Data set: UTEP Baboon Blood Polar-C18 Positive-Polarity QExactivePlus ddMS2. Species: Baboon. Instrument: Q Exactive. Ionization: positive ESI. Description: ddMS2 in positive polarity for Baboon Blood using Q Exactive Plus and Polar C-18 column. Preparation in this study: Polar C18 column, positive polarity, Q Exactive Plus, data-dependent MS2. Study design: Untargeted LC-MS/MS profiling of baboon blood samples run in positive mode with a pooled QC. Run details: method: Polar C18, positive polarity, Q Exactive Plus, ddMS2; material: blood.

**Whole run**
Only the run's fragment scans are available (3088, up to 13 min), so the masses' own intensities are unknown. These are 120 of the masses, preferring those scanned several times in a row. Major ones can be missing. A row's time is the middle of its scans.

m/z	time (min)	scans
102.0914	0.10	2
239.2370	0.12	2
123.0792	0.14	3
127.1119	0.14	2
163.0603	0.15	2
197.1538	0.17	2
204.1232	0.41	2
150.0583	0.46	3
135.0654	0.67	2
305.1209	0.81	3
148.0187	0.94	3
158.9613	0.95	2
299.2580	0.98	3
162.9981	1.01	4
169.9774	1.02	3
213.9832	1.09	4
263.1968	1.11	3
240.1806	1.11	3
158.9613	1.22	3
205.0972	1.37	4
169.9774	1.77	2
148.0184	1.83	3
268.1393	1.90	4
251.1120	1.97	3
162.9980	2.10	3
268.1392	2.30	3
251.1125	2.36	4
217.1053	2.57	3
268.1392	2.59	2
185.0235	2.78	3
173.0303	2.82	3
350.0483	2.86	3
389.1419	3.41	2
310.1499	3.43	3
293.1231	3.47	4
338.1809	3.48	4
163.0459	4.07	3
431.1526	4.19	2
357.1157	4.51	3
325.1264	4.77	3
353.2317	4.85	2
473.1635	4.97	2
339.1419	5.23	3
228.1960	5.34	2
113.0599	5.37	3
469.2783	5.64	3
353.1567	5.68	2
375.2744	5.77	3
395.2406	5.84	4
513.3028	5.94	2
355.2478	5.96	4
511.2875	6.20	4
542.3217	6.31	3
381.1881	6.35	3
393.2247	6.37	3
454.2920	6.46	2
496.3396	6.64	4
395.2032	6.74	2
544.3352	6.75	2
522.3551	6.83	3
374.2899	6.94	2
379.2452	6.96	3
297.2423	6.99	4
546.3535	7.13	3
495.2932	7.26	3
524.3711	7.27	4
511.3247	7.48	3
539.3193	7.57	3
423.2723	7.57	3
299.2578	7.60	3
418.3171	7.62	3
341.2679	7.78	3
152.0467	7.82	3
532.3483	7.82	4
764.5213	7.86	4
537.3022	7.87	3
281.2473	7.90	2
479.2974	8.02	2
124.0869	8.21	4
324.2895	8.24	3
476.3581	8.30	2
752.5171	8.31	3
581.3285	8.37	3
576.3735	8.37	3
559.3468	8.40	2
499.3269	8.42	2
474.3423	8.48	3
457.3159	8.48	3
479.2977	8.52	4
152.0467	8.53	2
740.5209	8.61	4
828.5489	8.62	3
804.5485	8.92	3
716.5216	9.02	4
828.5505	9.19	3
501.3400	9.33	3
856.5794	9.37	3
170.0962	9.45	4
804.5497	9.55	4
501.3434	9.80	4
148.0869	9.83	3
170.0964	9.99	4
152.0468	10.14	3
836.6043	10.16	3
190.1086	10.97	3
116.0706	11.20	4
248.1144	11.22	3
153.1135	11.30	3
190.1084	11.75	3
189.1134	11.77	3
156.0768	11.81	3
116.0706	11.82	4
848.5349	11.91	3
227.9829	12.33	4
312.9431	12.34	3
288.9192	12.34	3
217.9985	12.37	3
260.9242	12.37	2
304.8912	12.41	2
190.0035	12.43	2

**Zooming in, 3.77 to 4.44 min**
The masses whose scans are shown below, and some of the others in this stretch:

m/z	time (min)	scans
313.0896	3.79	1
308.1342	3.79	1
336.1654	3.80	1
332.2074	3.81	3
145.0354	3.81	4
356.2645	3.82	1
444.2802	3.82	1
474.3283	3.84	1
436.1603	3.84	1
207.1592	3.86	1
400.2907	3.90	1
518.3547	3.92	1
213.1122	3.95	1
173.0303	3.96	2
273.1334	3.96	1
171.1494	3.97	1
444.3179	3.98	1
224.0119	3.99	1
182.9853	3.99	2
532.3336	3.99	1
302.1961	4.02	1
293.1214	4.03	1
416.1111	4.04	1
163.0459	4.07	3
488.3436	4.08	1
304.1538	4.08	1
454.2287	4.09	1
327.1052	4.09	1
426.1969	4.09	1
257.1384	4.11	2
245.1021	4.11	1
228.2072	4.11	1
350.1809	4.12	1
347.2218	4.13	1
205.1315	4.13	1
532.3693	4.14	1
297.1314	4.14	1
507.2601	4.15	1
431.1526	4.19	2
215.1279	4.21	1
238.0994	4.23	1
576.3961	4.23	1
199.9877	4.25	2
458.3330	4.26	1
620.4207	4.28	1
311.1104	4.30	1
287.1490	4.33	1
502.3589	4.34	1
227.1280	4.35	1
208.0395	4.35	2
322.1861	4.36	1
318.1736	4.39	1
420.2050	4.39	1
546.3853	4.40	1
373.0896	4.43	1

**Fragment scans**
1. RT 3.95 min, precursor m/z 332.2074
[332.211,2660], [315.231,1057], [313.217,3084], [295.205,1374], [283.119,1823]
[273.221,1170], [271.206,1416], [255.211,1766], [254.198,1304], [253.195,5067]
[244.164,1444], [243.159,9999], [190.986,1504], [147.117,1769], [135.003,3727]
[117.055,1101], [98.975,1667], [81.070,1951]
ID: By mass alone: 117.055 C5H9O3+, 81.070 C6H9+. No confident formula. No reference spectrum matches.

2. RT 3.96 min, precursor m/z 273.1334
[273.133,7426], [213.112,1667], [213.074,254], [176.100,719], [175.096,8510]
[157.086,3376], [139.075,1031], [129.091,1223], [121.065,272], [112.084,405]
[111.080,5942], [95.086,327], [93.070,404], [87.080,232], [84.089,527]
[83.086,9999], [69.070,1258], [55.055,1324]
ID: Ion formula probably C13H21O6+.
Assigned peaks: m/z 273.133 precursor; m/z 213.112 C11H17O4+ (C2H4O2 lost); m/z 175.096 C8H15O4+ (C5H6O2 lost); m/z 157.086 C8H13O3+ (C5H8O3 lost); m/z 139.075 C8H11O2+ (C5H10O4 lost); m/z 129.091 C7H13O2+ (C6H8O4 lost); m/z 111.080 C7H11O+ (C6H10O5 lost); m/z 93.070 C7H9+ (C6H12O6 lost); m/z 83.086 C6H11+ (C7H10O6 lost); m/z 69.070 C5H9+; m/z 55.055 C4H7+

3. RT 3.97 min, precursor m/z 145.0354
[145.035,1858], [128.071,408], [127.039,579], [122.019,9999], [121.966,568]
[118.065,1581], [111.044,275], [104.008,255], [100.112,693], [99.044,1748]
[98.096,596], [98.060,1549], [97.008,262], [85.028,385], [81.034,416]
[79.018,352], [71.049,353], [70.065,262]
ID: By mass alone: 99.044 C5H7O2+. No confident formula. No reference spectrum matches.

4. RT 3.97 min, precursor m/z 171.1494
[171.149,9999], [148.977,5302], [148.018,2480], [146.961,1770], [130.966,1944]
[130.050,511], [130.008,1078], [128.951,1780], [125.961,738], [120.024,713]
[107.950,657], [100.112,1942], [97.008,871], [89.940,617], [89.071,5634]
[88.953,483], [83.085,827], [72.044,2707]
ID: Likely formula C9H18N2O ([M+H]+, ion C9H19N2O+).

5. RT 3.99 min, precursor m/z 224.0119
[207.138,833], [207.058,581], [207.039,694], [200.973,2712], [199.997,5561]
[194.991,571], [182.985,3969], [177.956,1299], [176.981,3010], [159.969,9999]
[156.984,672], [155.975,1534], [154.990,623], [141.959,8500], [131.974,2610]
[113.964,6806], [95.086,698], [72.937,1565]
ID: Likely inorganic or metal-containing ion.

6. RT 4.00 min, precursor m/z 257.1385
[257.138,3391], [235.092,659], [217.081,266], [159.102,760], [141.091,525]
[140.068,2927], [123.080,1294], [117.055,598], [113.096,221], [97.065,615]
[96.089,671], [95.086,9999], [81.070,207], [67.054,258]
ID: Ion formula probably C13H21O5+.
Assigned peaks: m/z 257.138 precursor; m/z 159.102 C8H15O3+ (C5H6O2 lost); m/z 141.091 C8H13O2+ (C5H8O3 lost); m/z 123.080 C8H11O+ (C5H10O4 lost); m/z 117.055 C5H9O3+ (C8H12O2 lost); m/z 97.065 C6H9O+ (C7H12O4 lost); m/z 95.086 C7H11+ (C6H10O5 lost)

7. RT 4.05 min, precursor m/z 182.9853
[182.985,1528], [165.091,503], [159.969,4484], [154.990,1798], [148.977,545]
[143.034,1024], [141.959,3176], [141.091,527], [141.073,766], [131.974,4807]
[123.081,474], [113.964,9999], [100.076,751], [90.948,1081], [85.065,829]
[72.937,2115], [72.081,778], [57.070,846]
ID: Likely inorganic or metal-containing ion.

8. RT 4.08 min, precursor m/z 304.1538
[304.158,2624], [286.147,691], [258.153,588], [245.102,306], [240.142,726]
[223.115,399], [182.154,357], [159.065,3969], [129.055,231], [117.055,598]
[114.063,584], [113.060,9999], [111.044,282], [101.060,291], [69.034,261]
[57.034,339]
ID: Ion formula probably C17H22NO4+.
Assigned peaks: m/z 304.158 precursor; m/z 159.065 C7H11O4+ (C10H11N lost); m/z 117.055 C5H9O3+ (C12H13NO lost); m/z 113.060 C6H9O2+ (C11H13NO2 lost)

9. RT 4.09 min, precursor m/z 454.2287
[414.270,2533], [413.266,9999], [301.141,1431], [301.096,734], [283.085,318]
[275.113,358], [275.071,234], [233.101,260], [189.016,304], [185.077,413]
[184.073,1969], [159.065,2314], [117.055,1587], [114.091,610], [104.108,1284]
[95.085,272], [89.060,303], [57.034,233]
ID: By mass alone: 117.055 C5H9O3+, 114.091 C6H12NO+, 104.108 C5H14NO+. No confident formula. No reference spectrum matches.

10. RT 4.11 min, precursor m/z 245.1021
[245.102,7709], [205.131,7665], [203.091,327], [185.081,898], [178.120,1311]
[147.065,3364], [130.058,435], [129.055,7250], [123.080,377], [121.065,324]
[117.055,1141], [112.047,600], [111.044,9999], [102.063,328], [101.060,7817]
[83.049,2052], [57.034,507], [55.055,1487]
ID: Likely formula C11H16O6 ([M+H]+, ion C11H17O6+).
Assigned peaks: m/z 245.102 precursor; m/z 185.081 C9H13O4+ (C2H4O2 lost); m/z 147.065 C6H11O4+ (C5H6O2 lost); m/z 129.055 C6H9O3+ (C5H8O3 lost); m/z 117.055 C5H9O3+ (C6H8O3 lost); m/z 111.044 C6H7O2+ (C5H10O4 lost); m/z 101.060 C5H9O2+ (C6H8O4 lost); m/z 83.049 C5H7O+ (C6H10O5 lost); m/z 57.034 C3H5O+ (C8H12O5 lost); m/z 55.055 C4H7+ (C7H10O6 lost)

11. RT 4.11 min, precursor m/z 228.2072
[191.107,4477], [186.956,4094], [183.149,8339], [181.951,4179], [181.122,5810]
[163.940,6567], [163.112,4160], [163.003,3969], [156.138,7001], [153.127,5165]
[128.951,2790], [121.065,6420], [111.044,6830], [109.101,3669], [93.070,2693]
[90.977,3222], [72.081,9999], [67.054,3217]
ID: Ion formula probably C12H26N3O+. This spectrum alone may not be enough to confirm it.

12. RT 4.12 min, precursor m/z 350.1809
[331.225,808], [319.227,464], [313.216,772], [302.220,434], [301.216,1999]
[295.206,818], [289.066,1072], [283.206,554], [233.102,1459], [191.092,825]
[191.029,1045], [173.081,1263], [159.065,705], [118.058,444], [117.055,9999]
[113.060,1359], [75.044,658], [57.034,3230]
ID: Ion formula probably C15H28NO8+.
Assigned peaks: m/z 233.102 C10H17O6+ (C5H11NO2 lost); m/z 191.092 C8H15O5+ (C7H13NO3 lost); m/z 173.081 C8H13O4+ (C7H15NO4 lost); m/z 159.065 C7H11O4+ (C8H17NO4 lost); m/z 117.055 C5H9O3+; m/z 113.060 C6H9O2+; m/z 75.044 C3H7O2+; m/z 57.034 C3H5O+

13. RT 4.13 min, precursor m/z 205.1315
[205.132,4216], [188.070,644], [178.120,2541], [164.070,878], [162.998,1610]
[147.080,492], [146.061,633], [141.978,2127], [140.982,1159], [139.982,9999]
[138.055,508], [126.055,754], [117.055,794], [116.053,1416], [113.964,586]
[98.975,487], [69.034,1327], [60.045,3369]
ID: The ion is C10H18N2NaO+. This scan alone may not settle the call. Much of the strong signal is not assigned to this ion.

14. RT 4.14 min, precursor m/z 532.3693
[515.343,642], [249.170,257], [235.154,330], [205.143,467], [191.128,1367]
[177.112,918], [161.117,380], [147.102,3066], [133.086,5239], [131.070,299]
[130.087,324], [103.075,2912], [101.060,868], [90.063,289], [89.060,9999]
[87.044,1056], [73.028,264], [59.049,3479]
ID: Likely formula C24H50O11 ([M+NH4]+, ion C24H54NO11+). Likely class: Organooxygen compounds.
Assigned peaks: m/z 515.343 C24H51O11+ (NH3 lost); m/z 205.143 C10H21O4+; m/z 191.128 C9H19O4+; m/z 177.112 C8H17O4+; m/z 147.102 C7H15O3+; m/z 133.086 C6H13O3+; m/z 103.075 C5H11O2+; m/z 101.060 C5H9O2+; m/z 89.060 C4H9O2+; m/z 87.044 C4H7O2+; m/z 59.049 C3H7O+
Ranked candidates for C24H50O11 [M+NH4]+: 17% COCCOCCOCCOCCOCCOCCOCCOCCOCCOCCOC(C)C; 83% none of these

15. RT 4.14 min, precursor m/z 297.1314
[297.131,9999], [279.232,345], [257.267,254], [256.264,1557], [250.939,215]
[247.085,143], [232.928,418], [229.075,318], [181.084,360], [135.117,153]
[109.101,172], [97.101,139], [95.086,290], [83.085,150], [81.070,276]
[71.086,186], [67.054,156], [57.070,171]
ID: Ion formula probably C13H22NaO6+.

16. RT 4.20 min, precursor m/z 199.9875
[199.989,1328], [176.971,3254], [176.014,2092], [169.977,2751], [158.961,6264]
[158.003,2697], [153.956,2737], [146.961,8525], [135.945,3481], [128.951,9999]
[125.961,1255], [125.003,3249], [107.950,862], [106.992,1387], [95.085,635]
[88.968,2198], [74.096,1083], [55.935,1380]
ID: Likely inorganic or metal-containing ion.

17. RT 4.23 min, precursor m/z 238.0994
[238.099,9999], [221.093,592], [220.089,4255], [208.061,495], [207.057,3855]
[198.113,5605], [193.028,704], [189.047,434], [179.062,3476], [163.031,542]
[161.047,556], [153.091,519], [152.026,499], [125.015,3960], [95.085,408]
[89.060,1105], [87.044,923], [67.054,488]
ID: [M+H]+ of C13H16ClNO, probably Ketamine, CNC1(c2ccccc2Cl)CCCCC1=O. Likely class: Benzene and substituted derivatives.
Assigned peaks: m/z 238.099 precursor; m/z 220.089 C13H15ClN+ (H2O lost); m/z 207.057 C12H12ClO+ (CH5N lost); m/z 189.047 C12H10Cl+; m/z 179.062 C11H12Cl+ (C2H5NO lost); m/z 163.031 C10H8Cl+ (C3H9NO lost); m/z 152.026 C8H7ClN+ (C5H10O lost); m/z 125.015 C7H6Cl+ chlorobenzyl; m/z 95.085 C7H11+ (C6H6ClNO lost); m/z 67.054 C5H7+ (C8H10ClNO lost)
Ranked candidates for C13H16ClNO [M+H]+: 83% Ketamine, CNC1(c2ccccc2Cl)CCCCC1=O; 5% 1-(2-Chloro-N-methylbenzimidoyl)cyclopentanol, CN=C(c1ccccc1Cl)C1(O)CCCC1; 4% 1-(2-chlorophenyl)-2-methyliminocyclohexan-1-ol, CN=C1CCCCC1(O)c1ccccc1Cl; 8% none of these

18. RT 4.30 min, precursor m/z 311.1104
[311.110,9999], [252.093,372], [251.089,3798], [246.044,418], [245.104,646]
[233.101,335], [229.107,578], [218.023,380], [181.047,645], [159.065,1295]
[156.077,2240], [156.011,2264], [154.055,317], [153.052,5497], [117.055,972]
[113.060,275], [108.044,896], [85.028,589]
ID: Ion formula probably C13H20NaO7+. This ion alone may not settle the call.
Assigned peaks: m/z 311.110 precursor; m/z 251.089 C11H16NaO5+ (C2H4O2 lost); m/z 233.101 C10H17O6+ (C3H3NaO lost); m/z 229.107 C11H17O5+ (C2H3NaO2 lost); m/z 181.047 C7H10NaO4+ (C6H10O3 lost); m/z 159.065 C7H11O4+ (C6H9NaO3 lost); m/z 153.052 C6H10NaO3+ (C7H10O4 lost); m/z 117.055 C5H9O3+ (C8H11NaO4 lost); m/z 113.060 C6H9O2+ (C7H11NaO5 lost); m/z 85.028 C4H5O2+

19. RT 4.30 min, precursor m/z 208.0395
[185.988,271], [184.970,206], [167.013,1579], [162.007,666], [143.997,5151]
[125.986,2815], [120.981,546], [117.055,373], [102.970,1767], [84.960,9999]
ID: Reads as calcium adduct ion (CaC7H10N3O2+).

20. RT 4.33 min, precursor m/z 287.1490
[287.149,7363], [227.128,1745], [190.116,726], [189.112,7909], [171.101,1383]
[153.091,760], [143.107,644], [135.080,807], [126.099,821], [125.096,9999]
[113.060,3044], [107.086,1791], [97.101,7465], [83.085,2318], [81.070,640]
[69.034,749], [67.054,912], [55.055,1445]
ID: Likely formula C14H22O6 ([M+H]+, ion C14H23O6+).
Assigned peaks: m/z 287.149 precursor; m/z 227.128 C12H19O4+ (C2H4O2 lost); m/z 189.112 C9H17O4+ (C5H6O2 lost); m/z 171.101 C9H15O3+ (C5H8O3 lost); m/z 153.091 C9H13O2+ (C5H10O4 lost); m/z 143.107 C8H15O2+ (C6H8O4 lost); m/z 135.080 C9H11O+ (C5H12O5 lost); m/z 125.096 C8H13O+ (C6H10O5 lost); m/z 113.060 C6H9O2+ (C8H14O4 lost); m/z 107.086 C8H11+ (C6H12O6 lost); m/z 97.101 C7H13+ (C7H10O6 lost); m/z 83.085 C6H11+; m/z 81.070 C6H9+; m/z 69.034 C4H5O+; m/z 67.054 C5H7+; m/z 55.055 C4H7+

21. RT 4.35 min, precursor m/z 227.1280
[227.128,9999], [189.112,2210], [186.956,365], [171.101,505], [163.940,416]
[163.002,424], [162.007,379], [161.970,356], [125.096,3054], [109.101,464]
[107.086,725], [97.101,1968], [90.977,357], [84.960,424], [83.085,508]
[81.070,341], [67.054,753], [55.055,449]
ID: Ion formula probably C12H19O4+.
Assigned peaks: m/z 227.128 precursor; m/z 189.112 C9H17O4+ (C3H2 lost); m/z 171.101 C9H15O3+ (C3H4O lost); m/z 125.096 C8H13O+ (C4H6O3 lost); m/z 109.101 C8H13+ (C4H6O4 lost); m/z 107.086 C8H11+ (C4H8O4 lost); m/z 97.101 C7H13+ (C5H6O4 lost); m/z 83.085 C6H11+ (C6H8O4 lost); m/z 81.070 C6H9+ (C6H10O4 lost); m/z 67.054 C5H7+ (C7H12O4 lost); m/z 55.055 C4H7+ (C8H12O4 lost)

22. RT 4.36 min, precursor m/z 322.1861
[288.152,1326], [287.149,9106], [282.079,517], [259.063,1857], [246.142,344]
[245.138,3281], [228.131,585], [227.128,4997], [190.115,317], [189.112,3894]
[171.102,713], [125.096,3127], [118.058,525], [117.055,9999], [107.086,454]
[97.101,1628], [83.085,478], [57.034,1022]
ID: Ion formula probably C14H28NO7+.
Assigned peaks: m/z 287.149 C14H23O6+ (H2O + NH3 lost); m/z 245.138 C12H21O5+ (C2H7NO2 lost); m/z 227.128 C12H19O4+; m/z 189.112 C9H17O4+ (C5H11NO3 lost); m/z 171.102 C9H15O3+ (C5H13NO4 lost); m/z 125.096 C8H13O+ (C6H15NO6 lost); m/z 117.055 C5H9O3+; m/z 107.086 C8H11+; m/z 97.101 C7H13+; m/z 83.085 C6H11+; m/z 57.034 C3H5O+

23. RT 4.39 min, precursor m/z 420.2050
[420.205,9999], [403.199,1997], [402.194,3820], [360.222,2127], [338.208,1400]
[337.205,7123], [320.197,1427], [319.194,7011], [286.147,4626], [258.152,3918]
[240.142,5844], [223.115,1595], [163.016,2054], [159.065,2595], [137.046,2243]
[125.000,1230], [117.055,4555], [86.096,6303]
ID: Losses from the precursor: H2O to 402.194, C6H10O5 to 258.152, C6H12O6 to 240.142. Formula candidates: C19H34NO7S+, score 0.51. The first would be C19H33NO7S as [M+H]+. If C19H34NO7S+: assigned product ions: 402.194 C19H32NO6S+, 337.205 C16H33O5S+, 319.194 C16H31O4S+, 286.147 C14H24NO3S+, 258.152 C13H24NO2S+, 240.142 C13H22NOS+, 223.115 C13H19OS+, 159.065 C7H11O4+, 117.055 C5H9O3+, 86.096 C5H12N+. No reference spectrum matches.

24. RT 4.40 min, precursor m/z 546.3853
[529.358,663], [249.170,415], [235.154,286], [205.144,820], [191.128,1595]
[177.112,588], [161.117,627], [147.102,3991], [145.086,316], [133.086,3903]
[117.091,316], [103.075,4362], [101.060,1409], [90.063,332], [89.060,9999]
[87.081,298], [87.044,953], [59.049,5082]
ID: Ion formula probably C25H56NO11+. Likely class: Organooxygen compounds.
Assigned peaks: m/z 529.358 C25H53O11+ (NH3 lost); m/z 249.170 C12H25O5+; m/z 205.144 C10H21O4+; m/z 191.128 C9H19O4+; m/z 177.112 C8H17O4+; m/z 161.117 C8H17O3+; m/z 147.102 C7H15O3+; m/z 133.086 C6H13O3+; m/z 103.075 C5H11O2+; m/z 101.060 C5H9O2+; m/z 89.060 C4H9O2+; m/z 87.044 C4H7O2+; m/z 59.049 C3H7O+
Ranked candidates for C25H52O11 [M+NH4]+: 24% CCCCOCCOCCOCCOCCOCCOCCOCCOCCOCCOCCOC; 76% none of these

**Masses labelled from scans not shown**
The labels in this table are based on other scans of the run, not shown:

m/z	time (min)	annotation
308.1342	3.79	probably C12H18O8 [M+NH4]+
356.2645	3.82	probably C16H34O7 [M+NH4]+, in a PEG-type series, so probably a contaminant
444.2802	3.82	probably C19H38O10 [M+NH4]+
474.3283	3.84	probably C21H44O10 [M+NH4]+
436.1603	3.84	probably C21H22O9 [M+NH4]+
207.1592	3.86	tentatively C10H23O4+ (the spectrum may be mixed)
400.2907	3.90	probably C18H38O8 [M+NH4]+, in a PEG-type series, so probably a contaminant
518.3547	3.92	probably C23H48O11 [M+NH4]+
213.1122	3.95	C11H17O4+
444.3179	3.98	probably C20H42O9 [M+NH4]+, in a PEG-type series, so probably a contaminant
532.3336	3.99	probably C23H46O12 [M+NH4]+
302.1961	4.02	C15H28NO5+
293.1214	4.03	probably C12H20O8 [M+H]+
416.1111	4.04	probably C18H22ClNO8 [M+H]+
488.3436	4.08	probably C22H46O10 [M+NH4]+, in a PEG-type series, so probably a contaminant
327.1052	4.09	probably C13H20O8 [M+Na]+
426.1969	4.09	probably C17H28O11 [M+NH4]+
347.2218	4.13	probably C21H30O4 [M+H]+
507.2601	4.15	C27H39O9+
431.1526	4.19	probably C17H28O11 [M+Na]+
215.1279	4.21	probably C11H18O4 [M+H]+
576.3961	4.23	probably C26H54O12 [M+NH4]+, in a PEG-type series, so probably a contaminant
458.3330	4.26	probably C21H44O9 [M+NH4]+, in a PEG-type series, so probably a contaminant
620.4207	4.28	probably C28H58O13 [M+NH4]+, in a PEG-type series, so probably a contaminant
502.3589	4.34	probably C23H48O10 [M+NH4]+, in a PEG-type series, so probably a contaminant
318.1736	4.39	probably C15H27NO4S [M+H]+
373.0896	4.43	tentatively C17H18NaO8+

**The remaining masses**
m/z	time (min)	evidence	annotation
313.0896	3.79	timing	probably [M+Na]+ of the molecule that gives 308.1342 (C12H18O8)
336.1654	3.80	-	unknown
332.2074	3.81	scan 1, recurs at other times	unknown (perhaps background, or a peak's tail)
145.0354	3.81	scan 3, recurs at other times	unknown (perhaps background, or a peak's tail)
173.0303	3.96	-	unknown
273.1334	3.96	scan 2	tentatively C13H21O6+
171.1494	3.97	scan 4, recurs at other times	probably C9H18N2O [M+H]+ (perhaps background, or a peak's tail)
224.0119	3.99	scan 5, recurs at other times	probably an inorganic or metal-containing ion (perhaps background, or a peak's tail)
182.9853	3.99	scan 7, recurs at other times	probably an inorganic or metal-containing ion (perhaps background, or a peak's tail)
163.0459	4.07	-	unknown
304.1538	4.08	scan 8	tentatively C17H22NO4+
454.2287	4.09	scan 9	unknown
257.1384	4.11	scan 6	tentatively C13H21O5+
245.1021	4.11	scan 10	probably C11H16O6 [M+H]+
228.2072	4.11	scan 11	tentatively C12H26N3O+
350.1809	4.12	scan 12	tentatively C15H28NO8+
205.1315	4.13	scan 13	probably C10H18N2NaO+ (the spectrum may be mixed)
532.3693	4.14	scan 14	probably C24H50O11 [M+NH4]+, in a PEG-type series, so probably a contaminant
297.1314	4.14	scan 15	tentatively C13H22NaO6+
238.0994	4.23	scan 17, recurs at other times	likely Ketamine, C13H16ClNO [M+H]+ (perhaps background, or a peak's tail)
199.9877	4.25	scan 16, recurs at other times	probably an inorganic or metal-containing ion (perhaps background, or a peak's tail)
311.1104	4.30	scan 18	tentatively C13H20NaO7+
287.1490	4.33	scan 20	probably C14H22O6 [M+H]+
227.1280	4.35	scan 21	tentatively C12H19O4+
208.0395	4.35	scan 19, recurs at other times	probably a calcium adduct ion (perhaps background, or a peak's tail)
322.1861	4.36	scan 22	tentatively C14H28NO7+
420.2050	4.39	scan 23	unknown
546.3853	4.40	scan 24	tentatively C25H56NO11+, in a PEG-type series, so probably a contaminant

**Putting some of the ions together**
- At 3.79 min, 2 masses probably come from one molecule, C12H18O8: 308.1342 [M+NH4]+ and 313.0896 [M+Na]+.